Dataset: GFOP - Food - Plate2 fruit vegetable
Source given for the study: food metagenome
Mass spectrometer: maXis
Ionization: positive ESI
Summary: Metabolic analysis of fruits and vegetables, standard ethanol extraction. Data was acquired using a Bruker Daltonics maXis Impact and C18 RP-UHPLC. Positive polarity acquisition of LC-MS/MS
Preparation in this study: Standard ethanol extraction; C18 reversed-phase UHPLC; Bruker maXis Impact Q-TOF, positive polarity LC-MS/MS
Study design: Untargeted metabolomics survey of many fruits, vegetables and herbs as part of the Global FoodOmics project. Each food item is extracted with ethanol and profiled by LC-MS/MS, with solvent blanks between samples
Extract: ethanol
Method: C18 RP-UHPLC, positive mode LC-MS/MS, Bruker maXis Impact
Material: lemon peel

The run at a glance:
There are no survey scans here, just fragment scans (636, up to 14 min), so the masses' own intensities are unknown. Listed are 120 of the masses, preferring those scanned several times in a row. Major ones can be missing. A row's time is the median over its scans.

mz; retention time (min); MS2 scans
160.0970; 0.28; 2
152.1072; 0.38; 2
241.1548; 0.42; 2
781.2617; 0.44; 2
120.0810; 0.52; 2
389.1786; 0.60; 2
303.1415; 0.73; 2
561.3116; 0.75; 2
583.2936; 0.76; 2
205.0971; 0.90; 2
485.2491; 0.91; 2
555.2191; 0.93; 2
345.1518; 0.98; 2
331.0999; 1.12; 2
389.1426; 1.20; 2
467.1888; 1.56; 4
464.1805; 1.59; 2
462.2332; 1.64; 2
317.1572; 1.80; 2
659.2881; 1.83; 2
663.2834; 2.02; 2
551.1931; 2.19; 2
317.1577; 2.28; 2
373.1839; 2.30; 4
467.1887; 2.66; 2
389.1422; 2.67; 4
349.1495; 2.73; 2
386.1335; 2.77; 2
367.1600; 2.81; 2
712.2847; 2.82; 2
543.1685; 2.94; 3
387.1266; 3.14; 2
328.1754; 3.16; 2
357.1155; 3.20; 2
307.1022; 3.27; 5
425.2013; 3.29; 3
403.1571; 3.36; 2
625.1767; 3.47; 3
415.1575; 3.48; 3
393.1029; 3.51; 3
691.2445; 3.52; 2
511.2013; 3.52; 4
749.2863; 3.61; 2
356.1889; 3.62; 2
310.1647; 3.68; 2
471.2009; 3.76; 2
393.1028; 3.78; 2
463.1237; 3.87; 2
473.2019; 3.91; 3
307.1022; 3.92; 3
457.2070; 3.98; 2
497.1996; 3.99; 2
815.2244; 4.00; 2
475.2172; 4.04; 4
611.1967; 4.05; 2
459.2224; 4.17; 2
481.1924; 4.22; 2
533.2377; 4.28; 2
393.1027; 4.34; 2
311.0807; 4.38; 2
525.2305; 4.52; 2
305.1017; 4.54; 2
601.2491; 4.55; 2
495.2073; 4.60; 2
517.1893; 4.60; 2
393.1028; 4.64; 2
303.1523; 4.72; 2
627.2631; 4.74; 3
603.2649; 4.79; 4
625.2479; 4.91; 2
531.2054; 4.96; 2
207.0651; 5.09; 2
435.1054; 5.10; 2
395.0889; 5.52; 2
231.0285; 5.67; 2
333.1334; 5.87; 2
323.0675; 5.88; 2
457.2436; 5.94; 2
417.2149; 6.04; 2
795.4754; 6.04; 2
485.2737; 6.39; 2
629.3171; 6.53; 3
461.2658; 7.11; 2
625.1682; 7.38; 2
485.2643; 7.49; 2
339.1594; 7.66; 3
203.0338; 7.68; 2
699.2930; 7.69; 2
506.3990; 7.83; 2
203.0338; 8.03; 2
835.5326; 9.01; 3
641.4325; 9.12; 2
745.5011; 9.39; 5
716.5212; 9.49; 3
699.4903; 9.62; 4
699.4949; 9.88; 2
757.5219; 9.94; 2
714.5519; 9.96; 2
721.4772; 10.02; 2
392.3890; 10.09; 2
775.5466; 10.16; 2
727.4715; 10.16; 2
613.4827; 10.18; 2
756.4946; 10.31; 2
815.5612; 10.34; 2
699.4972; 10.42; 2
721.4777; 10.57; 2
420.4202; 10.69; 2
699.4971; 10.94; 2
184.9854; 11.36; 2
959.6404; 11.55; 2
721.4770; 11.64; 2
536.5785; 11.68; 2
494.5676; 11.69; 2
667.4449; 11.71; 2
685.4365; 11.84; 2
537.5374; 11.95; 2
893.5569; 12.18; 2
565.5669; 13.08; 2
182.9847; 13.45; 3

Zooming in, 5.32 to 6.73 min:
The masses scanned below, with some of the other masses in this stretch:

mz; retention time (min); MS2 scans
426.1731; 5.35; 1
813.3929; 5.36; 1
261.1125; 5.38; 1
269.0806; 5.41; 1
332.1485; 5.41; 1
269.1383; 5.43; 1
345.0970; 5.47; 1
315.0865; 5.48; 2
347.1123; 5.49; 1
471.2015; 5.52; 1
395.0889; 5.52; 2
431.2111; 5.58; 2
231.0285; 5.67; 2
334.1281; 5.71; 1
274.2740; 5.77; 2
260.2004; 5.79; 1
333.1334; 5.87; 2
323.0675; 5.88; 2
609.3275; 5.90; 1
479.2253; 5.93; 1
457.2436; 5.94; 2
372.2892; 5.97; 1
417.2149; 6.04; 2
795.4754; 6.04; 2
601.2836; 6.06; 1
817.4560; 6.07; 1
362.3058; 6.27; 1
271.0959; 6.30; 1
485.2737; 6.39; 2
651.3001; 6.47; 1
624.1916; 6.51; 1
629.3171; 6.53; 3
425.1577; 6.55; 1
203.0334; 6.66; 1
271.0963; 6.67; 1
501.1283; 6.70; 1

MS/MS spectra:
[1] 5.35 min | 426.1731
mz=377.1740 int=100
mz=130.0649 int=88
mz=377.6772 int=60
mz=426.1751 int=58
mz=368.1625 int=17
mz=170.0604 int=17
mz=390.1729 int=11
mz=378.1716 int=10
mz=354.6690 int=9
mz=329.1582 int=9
By mass alone: 130.0649 C9H8N+. Often a marker: 130.0649 (indole methylene); isomers are possible. No confident formula. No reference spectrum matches.

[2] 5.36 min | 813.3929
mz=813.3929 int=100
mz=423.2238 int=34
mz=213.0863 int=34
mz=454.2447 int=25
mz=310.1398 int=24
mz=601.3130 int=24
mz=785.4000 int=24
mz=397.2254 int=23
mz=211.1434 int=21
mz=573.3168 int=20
No confident formula. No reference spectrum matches.

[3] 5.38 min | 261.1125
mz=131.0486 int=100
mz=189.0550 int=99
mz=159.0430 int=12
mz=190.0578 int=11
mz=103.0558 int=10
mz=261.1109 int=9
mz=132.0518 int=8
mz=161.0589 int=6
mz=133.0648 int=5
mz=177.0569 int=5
Assigned product ions: 189.0550 C11H9O3+, 161.0589 C10H9O2+, 159.0430 C10H7O2+, 133.0648 C9H9O+, 131.0486 C9H7O+. Likely formula C15H16O4 ([M+H]+, ion C15H17O4+). Confidence 0.74. Likely class: Coumarins and derivatives.
Possible structures (probability):
  Meranzin, COc1ccc2ccc(=O)oc2c1CC(O)C(C)(C)O as [M+H-H2O]+ (13%)
  Isomeranzin, COc1ccc2ccc(=O)oc2c1CC(=O)C(C)C as [M+H]+ (9%)
  Meranzin, COc1ccc2ccc(=O)oc2c1CC1OC1(C)C as [M+H]+ (8%)
  something else (70%)

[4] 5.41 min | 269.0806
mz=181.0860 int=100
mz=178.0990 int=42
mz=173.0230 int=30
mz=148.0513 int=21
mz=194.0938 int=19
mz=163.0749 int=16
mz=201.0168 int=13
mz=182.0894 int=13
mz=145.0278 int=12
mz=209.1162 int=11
Losses from the precursor: C5H8 to 201.0168. Ion formula C16H13O4+; adduct and structure open.

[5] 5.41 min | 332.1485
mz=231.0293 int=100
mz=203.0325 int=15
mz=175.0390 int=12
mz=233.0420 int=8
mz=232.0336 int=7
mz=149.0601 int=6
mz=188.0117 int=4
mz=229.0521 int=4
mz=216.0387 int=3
Ranked ion formulas (unconfirmed): C18H22NO5+ 0.56. Top candidate: [M+H]+ of C18H21NO5. If C18H22NO5+: fragment formulas: 231.0293 C12H7O5+, 175.0390 C10H7O3+, 149.0601 C9H9O2+. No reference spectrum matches.

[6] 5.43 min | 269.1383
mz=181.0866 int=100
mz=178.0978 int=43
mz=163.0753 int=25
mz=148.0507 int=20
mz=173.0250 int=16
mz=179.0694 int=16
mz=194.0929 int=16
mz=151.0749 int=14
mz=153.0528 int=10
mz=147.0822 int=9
Fragments: 181.0866 C10H13O3+, 163.0753 C10H11O2+. [M+H]+ of C14H20O5; best candidate, uncertain: 3-(3,4,5-trimethoxyphenyl)propyl acetate, COc1cc(CCCOC(C)=O)cc(OC)c1OC. Confidence 0.59.
Possible structures for C14H20O5 [M+H]+ (probability):
  3-(3,4,5-trimethoxyphenyl)propyl acetate, COc1cc(CCCOC(C)=O)cc(OC)c1OC (59%)
  CCC(OC(C)=O)c1cc(OC)c(OC)c(OC)c1 (3%)
  something else (38%)

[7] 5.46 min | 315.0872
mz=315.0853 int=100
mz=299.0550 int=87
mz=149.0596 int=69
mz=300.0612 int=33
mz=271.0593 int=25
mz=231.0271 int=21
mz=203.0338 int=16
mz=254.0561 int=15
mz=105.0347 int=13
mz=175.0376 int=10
Assigned product ions: 299.0550 C16H11O6+, 271.0593 C15H11O5+, 149.0596 C9H9O2+. Likely formula C17H14O6 ([M+H]+, ion C17H15O6+). Confidence 0.96. Likely class: Flavonoids.

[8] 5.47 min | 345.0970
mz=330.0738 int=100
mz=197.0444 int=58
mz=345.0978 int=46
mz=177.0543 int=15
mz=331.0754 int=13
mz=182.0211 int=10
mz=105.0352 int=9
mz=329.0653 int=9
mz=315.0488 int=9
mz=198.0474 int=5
Fragment formulas: 329.0653 C17H13O7+, 315.0488 C16H11O7+, 197.0444 C9H9O5+, 177.0543 C10H9O3+. Likely formula C18H16O7 ([M+H]+, ion C18H17O7+). Confidence 0.95.
Possible structures for C18H16O7 [M+H]+ (probability):
  Rivularin, COc1cccc(O)c1-c1cc(=O)c2c(O)cc(OC)c(OC)c2o1 (5%)
  COc1cc2oc(-c3c(O)cccc3OC)cc(=O)c2c(O)c1OC (4%)
  COc1ccc(-c2cc(=O)c3c(O)c(OC)c(OC)cc3o2)c(O)c1 (in silico) (3%)
  something else (88%)

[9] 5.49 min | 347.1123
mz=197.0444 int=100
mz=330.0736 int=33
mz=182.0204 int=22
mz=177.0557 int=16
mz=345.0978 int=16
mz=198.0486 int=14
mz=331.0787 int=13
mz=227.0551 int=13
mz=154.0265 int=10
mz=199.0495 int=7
Peaks explained: 227.0551 C10H11O6+, 197.0444 C9H9O5+. Likely formula C18H18O7 ([M+H]+, ion C18H19O7+). Confidence 0.94.
Possible structures for C18H18O7 [M+H]+ (probability):
  COc1cc(C2CC(=O)c3c(cc(OC)c(OC)c3O)O2)ccc1O (in silico) (13%)
  3',5-Dihydroxy-4',6,7-trimethoxyflavanone, COc1ccc(C2CC(=O)c3c(cc(OC)c(OC)c3O)O2)cc1O (7%)
  Agestricin D, COc1cc(C2CC(=O)c3c(cc(OC)c(O)c3OC)O2)ccc1O (5%)
  something else (75%)

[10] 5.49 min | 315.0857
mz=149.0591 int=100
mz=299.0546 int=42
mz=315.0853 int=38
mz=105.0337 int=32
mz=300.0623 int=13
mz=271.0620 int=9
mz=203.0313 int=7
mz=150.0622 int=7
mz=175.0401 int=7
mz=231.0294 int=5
Assigned product ions: 299.0546 C16H11O6+, 231.0294 C12H7O5+, 149.0591 C9H9O2+, 105.0337 C7H5O+. Likely formula C17H14O6 ([M+H]+, ion C17H15O6+). Confidence 0.97. Likely class: Flavonoids.

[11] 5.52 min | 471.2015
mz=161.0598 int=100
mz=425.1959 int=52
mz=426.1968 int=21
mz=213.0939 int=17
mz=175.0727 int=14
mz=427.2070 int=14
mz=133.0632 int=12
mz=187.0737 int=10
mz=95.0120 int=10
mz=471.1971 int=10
Losses from the precursor: CH2O2 to 425.1959. Ranked ion formulas (unconfirmed): C25H26F3N4O2+ 0.08. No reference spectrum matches.

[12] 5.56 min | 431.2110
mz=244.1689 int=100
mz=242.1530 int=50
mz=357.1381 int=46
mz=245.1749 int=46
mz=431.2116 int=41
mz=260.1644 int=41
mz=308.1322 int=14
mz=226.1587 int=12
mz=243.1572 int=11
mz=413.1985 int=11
Assigned product ions: 357.1381 C18H21N4O2S+, 308.1322 C16H22NO3S+, 260.1644 C16H22NO2+, 244.1689 C16H22NO+, 242.1530 C16H20NO+, 226.1587 C16H20N+. Likely formula C22H30N4O3S ([M+H]+, ion C22H31N4O3S+). Confidence 0.83.

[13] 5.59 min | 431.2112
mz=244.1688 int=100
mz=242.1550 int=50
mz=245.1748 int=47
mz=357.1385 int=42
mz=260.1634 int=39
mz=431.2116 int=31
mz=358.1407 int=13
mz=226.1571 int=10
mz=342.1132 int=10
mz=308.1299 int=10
Assigned product ions: 357.1385 C18H21N4O2S+, 244.1688 C16H22NO+. Likely formula C22H30N4O3S ([M+H]+, ion C22H31N4O3S+). Confidence 0.82.

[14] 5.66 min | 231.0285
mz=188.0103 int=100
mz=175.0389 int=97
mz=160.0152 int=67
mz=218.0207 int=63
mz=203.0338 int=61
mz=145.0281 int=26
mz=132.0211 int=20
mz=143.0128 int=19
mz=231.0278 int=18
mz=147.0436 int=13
Ion formula C12H7O5+; adduct and structure open. Confidence 0.95.

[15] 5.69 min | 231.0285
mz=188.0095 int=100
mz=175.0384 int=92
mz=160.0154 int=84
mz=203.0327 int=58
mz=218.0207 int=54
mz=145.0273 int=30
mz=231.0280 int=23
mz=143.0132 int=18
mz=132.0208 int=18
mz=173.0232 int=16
Fragments: 203.0327 C11H7O4+, 175.0384 C10H7O3+. Ion formula C12H7O5+; adduct and structure open. Confidence 0.95.

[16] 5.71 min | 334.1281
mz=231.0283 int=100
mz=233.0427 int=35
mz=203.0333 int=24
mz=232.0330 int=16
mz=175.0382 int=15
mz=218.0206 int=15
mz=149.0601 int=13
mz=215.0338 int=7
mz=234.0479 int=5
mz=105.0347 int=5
Fragments: 231.0283 C12H7O5+, 215.0338 C12H7O4+, 203.0333 C11H7O4+, 175.0382 C10H7O3+, 149.0601 C9H9O2+. Likely Byakangelicol, COc1c2ccoc2c(OCC2OC2(C)C)c2oc(=O)ccc12 or a close isomer (C17H16O6, [M+NH4]+). Confidence 0.73. Likely class: Coumarins and derivatives.
Possible structures for C17H16O6 [M+NH4]+ (probability):
  Byakangelicol, COc1c2ccoc2c(OCC2OC2(C)C)c2oc(=O)ccc12 (40%)
  Isobyakangelicol, COc1c2ccoc2c(OCC(=O)C(C)C)c2oc(=O)ccc12 (19%)
  Apaensin, C=C(C)C(O)COc1c2ccoc2c(OC)c2oc(=O)ccc12 (11%)
  something else (30%)

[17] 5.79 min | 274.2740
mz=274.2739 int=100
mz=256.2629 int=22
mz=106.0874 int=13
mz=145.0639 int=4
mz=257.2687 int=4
Losses from the precursor: H2O to 256.2629. Ion formula C16H36NO2+; adduct and structure open. Confidence 1.00.

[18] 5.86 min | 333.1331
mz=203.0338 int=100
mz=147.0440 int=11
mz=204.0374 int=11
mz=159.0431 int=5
Peaks explained: 203.0338 C11H7O4+, 147.0440 C9H7O2+. Likely formula C18H20O6 ([M+H]+, ion C18H21O6+). Confidence 0.99. Likely class: Coumarins and derivatives.

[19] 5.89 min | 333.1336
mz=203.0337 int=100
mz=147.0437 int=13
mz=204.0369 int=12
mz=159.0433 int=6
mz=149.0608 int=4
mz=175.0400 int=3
Peaks explained: 203.0337 C11H7O4+, 147.0437 C9H7O2+. Likely formula C18H20O6 ([M+H]+, ion C18H21O6+). Confidence 0.99. Likely class: Coumarins and derivatives.

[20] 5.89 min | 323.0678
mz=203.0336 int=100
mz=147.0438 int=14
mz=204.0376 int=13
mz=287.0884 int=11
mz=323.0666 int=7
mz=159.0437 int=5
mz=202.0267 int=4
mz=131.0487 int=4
Peaks explained: 203.0336 C11H7O4+, 159.0437 C10H7O2+, 147.0438 C9H7O2+. [M+H]+ of C16H15ClO5; best candidate, uncertain: CC(C)(Cl)C(O)COc1c2ccoc2cc2oc(=O)ccc12. Confidence 0.56.
Possible structures for C16H15ClO5 [M+H]+ (probability):
  CC(C)(Cl)C(O)COc1c2ccoc2cc2oc(=O)ccc12 (56%)
  CC(C)(Cl)C(O)COc1coc2cc3oc(=O)ccc3cc12 (in silico) (3%)
  something else (41%)

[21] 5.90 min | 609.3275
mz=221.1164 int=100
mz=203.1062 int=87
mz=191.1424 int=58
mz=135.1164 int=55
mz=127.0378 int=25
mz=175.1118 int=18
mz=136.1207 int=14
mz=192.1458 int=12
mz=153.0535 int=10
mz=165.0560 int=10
By mass alone: 135.1164 C10H15+. No confident formula. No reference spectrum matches.

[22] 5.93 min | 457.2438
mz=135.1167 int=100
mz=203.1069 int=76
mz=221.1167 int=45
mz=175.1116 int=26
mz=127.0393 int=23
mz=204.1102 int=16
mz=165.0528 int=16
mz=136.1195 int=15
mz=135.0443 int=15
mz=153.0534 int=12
By mass alone: 135.1167 C10H15+, 127.0393 C6H7O3+. No confident formula. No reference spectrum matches.

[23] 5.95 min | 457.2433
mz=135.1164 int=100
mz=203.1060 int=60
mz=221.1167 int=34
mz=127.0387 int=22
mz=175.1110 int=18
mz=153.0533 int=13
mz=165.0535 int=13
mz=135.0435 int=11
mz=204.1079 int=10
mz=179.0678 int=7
By mass alone: 135.1164 C10H15+, 127.0387 C6H7O3+. No confident formula. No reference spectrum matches.

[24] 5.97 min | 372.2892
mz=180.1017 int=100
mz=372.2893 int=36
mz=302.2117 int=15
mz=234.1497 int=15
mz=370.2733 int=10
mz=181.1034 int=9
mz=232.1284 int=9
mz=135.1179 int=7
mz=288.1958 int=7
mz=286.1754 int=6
Fragment formulas: 302.2117 C19H28NO2+, 180.1017 C10H14NO2+. Tentative composition C24H38NO2+. Confidence 0.79.

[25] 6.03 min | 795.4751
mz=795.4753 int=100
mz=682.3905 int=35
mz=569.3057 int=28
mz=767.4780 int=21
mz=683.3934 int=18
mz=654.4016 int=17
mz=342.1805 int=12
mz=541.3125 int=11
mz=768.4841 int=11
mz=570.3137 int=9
Assigned product ions: 682.3905 C35H52N7O7+, 569.3057 C24H41N8O8+, 541.3125 C28H41N6O5+, 342.1805 C19H24N3O3+. Likely formula C41H62N8O8 ([M+H]+, ion C41H63N8O8+). Confidence 0.99. Likely class: Carboxylic acids and derivatives.
Possible structures for C41H62N8O8 [M+H]+ (probability):
  CC(C)CC1N=C(O)C(CC(C)C)N=C(O)C(CC(C)C)N=C(O)CN=C(O)CN=C(O)C(Cc2ccccc2)N=C(O)C2CCCN2C(=O)C2CCCN2C1=O (20%)
  CCC(C)C1N=C(O)C(CC(C)C)N=C(O)C(CC(C)C)N=C(O)CN=C(O)CN=C(O)C(Cc2ccccc2)N=C(O)C2CCCN2C(=O)C2CCCN2C1=O (in silico) (5%)
  CCC(C)C1N=C(O)C(CC(C)C)N=C(O)CN=C(O)CN=C(O)C(Cc2ccccc2)N=C(O)C2CCCN2C(=O)C2CCCN2C(=O)C(CC(C)C)N=C1O (in silico) (5%)
  CCC(C)C1N=C(O)CN=C(O)CN=C(O)C(Cc2ccccc2)N=C(O)C2CCCN2C(=O)C2CCCN2C(=O)C(CC(C)C)N=C(O)C(CC(C)C)N=C1O (in silico) (3%)
  something else (67%)

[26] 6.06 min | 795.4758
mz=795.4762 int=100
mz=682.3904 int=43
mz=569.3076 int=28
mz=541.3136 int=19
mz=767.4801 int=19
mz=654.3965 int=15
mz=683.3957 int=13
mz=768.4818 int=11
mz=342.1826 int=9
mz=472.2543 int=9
Fragment formulas: 767.4801 C40H63N8O7+, 682.3904 C35H52N7O7+, 654.3965 C34H52N7O6+, 569.3076 C29H41N6O6+, 541.3136 C28H41N6O5+, 472.2543 C24H34N5O5+. Likely formula C41H62N8O8 ([M+H]+, ion C41H63N8O8+). Confidence 0.99. Likely class: Carboxylic acids and derivatives.
Possible structures for C41H62N8O8 [M+H]+ (probability):
  CC(C)CC1N=C(O)C(CC(C)C)N=C(O)C(CC(C)C)N=C(O)CN=C(O)CN=C(O)C(Cc2ccccc2)N=C(O)C2CCCN2C(=O)C2CCCN2C1=O (20%)
  CCC(C)C1N=C(O)C(CC(C)C)N=C(O)C(CC(C)C)N=C(O)CN=C(O)CN=C(O)C(Cc2ccccc2)N=C(O)C2CCCN2C(=O)C2CCCN2C1=O (in silico) (5%)
  CCC(C)C1N=C(O)C(CC(C)C)N=C(O)CN=C(O)CN=C(O)C(Cc2ccccc2)N=C(O)C2CCCN2C(=O)C2CCCN2C(=O)C(CC(C)C)N=C1O (in silico) (5%)
  CCC(C)C1N=C(O)CN=C(O)CN=C(O)C(Cc2ccccc2)N=C(O)C2CCCN2C(=O)C2CCCN2C(=O)C(CC(C)C)N=C(O)C(CC(C)C)N=C1O (in silico) (3%)
  something else (67%)

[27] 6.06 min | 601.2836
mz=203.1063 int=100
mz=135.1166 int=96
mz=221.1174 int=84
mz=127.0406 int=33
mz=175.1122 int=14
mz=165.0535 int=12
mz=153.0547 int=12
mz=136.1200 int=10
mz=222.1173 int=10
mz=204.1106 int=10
By mass alone: 153.0547 C8H9O3+, 135.1166 C10H15+. No confident formula. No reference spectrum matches.

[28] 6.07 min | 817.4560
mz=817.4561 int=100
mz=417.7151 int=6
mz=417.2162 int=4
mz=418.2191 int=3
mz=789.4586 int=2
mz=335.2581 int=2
Appears at about the same time as scan 25, and the two masses fit one molecule, C41H62N8O8, as [M+H]+ there and [M+Na]+ here. So this ion is probably C41H62N8NaO8+.

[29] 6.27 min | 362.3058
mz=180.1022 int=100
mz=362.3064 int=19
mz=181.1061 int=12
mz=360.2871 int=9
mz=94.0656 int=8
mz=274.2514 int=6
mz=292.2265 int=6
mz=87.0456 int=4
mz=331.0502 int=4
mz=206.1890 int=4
Fragment formulas: 180.1022 C10H14NO2+, 94.0656 C6H8N+. Tentative composition C23H40NO2+. Confidence 0.86.

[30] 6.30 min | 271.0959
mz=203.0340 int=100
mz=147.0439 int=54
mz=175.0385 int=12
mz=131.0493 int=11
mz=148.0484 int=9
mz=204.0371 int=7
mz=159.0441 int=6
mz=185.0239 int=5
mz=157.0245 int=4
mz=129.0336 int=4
Assigned ions: 203.0340 C11H7O4+, 147.0439 C9H7O2+. Ion formula C16H15O4+; adduct and structure open. Confidence 1.00.

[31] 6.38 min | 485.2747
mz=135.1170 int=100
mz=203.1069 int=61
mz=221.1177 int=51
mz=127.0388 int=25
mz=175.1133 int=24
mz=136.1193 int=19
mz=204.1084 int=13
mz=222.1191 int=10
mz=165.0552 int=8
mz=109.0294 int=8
By mass alone: 135.1170 C10H15+, 127.0388 C6H7O3+. No confident formula. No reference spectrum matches.

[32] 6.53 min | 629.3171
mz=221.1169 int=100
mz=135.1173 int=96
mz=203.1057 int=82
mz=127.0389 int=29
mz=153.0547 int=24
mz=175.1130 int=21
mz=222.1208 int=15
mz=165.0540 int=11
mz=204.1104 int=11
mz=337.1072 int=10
By mass alone: 153.0547 C8H9O3+, 135.1173 C10H15+, 127.0389 C6H7O3+. No confident formula. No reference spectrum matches.

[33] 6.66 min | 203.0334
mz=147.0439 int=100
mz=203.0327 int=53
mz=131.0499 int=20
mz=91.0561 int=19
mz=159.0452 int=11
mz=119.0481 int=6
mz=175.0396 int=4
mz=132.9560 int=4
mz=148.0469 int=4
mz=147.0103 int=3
Tentative composition C11H7O4+. The call may need more than this one scan. Confidence 0.82.

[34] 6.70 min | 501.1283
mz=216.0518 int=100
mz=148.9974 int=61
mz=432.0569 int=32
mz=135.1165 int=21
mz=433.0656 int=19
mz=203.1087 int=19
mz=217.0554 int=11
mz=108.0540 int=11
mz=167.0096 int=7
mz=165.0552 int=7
Losses from the precursor: C5H8 to 433.0656. By mass alone: 135.1165 C10H15+. No confident formula. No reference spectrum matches.

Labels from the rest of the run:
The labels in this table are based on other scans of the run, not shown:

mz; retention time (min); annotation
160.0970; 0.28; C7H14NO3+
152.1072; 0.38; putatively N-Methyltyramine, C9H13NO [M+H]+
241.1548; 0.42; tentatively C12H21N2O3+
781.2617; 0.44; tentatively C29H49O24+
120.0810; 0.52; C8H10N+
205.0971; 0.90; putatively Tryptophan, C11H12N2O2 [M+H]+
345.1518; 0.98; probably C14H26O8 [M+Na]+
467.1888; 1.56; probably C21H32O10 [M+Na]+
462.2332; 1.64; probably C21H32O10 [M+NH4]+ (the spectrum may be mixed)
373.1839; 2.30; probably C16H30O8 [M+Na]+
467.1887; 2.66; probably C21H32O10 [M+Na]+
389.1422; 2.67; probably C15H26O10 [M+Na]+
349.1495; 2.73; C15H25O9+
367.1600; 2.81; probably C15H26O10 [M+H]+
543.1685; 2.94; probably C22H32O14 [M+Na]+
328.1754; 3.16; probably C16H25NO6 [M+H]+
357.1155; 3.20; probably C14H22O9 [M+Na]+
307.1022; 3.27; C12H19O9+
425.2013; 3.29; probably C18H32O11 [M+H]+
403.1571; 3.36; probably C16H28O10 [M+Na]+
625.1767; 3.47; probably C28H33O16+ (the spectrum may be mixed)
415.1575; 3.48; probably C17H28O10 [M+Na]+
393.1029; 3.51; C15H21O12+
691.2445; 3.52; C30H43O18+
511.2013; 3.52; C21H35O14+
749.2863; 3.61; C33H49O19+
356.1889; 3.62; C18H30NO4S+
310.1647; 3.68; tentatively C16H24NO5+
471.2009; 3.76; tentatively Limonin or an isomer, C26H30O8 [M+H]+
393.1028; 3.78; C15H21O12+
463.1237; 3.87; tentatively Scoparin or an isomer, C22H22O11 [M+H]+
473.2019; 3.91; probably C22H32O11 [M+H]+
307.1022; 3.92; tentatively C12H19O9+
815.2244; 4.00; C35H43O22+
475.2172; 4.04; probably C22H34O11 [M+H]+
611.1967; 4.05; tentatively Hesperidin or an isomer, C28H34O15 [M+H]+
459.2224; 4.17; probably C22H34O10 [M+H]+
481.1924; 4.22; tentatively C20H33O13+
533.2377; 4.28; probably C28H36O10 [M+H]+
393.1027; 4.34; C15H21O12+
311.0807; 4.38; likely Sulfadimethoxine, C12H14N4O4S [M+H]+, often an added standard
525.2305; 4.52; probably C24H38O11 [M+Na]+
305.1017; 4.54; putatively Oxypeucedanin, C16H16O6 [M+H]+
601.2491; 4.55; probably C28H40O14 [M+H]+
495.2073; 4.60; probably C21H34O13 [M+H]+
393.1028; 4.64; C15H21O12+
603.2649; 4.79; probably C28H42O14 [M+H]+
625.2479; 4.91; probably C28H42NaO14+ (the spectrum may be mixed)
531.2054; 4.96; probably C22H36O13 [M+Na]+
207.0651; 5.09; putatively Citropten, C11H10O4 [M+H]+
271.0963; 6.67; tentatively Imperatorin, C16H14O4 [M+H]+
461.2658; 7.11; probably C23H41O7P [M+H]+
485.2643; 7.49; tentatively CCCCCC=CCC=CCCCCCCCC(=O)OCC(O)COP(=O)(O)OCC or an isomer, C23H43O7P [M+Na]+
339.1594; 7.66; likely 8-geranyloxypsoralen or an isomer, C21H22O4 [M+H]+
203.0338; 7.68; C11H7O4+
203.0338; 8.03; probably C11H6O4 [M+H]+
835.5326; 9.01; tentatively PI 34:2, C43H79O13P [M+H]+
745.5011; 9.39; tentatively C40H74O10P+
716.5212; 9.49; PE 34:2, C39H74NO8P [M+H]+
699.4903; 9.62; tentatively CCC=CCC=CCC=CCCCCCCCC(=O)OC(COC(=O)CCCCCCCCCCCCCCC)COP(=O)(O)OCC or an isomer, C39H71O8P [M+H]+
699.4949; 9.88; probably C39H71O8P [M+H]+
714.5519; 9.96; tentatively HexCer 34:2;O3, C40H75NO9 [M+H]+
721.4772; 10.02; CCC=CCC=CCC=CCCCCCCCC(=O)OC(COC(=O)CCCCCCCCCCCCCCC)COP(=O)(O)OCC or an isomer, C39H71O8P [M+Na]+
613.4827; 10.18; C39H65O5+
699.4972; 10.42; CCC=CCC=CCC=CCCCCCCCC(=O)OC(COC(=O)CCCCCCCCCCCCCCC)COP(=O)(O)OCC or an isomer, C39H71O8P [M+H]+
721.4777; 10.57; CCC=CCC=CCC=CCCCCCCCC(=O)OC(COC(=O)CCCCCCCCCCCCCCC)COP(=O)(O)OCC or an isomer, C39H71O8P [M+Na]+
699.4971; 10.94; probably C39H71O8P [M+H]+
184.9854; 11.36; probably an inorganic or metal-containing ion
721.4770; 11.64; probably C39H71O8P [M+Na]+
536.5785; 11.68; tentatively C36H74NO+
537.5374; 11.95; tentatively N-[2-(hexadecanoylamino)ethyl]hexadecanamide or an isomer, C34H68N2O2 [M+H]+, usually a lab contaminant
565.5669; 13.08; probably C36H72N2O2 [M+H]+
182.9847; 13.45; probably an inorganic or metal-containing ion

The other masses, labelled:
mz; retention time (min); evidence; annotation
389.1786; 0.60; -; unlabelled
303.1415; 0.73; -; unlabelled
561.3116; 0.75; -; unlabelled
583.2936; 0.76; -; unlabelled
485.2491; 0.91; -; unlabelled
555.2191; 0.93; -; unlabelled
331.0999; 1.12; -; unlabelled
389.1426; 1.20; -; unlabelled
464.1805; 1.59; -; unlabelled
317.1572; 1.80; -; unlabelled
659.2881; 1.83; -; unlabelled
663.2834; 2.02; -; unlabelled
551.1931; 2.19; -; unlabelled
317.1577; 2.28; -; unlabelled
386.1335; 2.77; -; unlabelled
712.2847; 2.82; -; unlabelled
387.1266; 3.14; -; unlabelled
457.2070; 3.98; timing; probably [M+H-H2O]+ of the molecule that gives 475.2172 (C22H34O11)
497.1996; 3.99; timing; probably [M+Na]+ of the molecule that gives 475.2172 (C22H34O11)
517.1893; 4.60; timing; probably [M+Na]+ of the molecule that gives 495.2073 (C21H34O13)
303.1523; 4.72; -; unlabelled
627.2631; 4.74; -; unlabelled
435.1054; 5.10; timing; probably [2M+Na]+ of the molecule that gives 207.0651 (putatively Citropten)
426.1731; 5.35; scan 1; unlabelled
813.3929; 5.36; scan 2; unlabelled
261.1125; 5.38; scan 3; probably C15H16O4 [M+H]+
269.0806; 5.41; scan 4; probably C16H13O4+
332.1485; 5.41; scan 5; unlabelled
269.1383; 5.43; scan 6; tentatively 3-(3,4,5-trimethoxyphenyl)propyl acetate, C14H20O5 [M+H]+
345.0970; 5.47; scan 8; probably C18H16O7 [M+H]+
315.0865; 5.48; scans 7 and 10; probably C17H14O6 [M+H]+
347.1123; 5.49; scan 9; probably C18H18O7 [M+H]+
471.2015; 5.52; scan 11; unlabelled
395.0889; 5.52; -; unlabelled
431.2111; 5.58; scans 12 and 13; probably C22H30N4O3S [M+H]+
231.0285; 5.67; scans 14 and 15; C12H7O5+
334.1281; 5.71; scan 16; likely Byakangelicol or an isomer, C17H16O6 [M+NH4]+
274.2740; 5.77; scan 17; C16H36NO2+
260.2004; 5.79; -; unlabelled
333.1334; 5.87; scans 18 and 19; probably C18H20O6 [M+H]+
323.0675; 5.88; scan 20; tentatively CC(C)(Cl)C(O)COc1c2ccoc2cc2oc(=O)ccc12, C16H15ClO5 [M+H]+
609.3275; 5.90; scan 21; unlabelled
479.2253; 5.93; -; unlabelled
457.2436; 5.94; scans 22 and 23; unlabelled
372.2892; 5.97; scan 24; tentatively C24H38NO2+
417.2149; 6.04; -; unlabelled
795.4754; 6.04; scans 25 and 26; probably C41H62N8O8 [M+H]+
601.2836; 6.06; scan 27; unlabelled
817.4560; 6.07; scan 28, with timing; probably [M+Na]+ of the molecule that gives 795.4754 (C41H62N8O8)
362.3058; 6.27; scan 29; tentatively C23H40NO2+
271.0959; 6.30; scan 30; C16H15O4+
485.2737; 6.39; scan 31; unlabelled
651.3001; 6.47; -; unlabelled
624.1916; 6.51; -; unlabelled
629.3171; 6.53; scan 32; unlabelled
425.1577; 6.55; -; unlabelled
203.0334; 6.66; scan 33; tentatively C11H7O4+
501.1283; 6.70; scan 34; unlabelled
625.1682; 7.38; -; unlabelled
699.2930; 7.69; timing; probably [2M+Na]+ of the molecule that gives 339.1594 (likely 8-geranyloxypsoralen or an isomer)
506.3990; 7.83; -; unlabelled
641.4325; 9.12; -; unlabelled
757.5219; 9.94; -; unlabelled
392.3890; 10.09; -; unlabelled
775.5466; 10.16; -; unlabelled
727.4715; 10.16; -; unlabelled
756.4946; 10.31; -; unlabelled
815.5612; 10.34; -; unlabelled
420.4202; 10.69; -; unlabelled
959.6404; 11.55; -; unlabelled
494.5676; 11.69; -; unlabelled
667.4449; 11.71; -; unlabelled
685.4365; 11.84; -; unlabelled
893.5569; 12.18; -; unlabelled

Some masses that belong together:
- At 4.04 min, 3 masses probably come from one molecule, C22H34O11: 475.2172 [M+H]+, 497.1996 [M+Na]+ and 457.2070 [M+H-H2O]+.
- At 4.60 min, 2 masses probably come from one molecule, C21H34O13: 495.2073 [M+H]+ and 517.1893 [M+Na]+.
- At 5.09 min, 2 masses probably come from one molecule, putatively Citropten (C11H10O4): 207.0651 [M+H]+ and 435.1054 [2M+Na]+.
- At 6.04 min, 2 masses probably come from one molecule, C41H62N8O8: 795.4754 [M+H]+ and 817.4560 [M+Na]+.
- At 7.66 min, 2 masses probably come from one molecule, likely 8-geranyloxypsoralen or an isomer (C21H22O4): 339.1594 [M+H]+ and 699.2930 [2M+Na]+.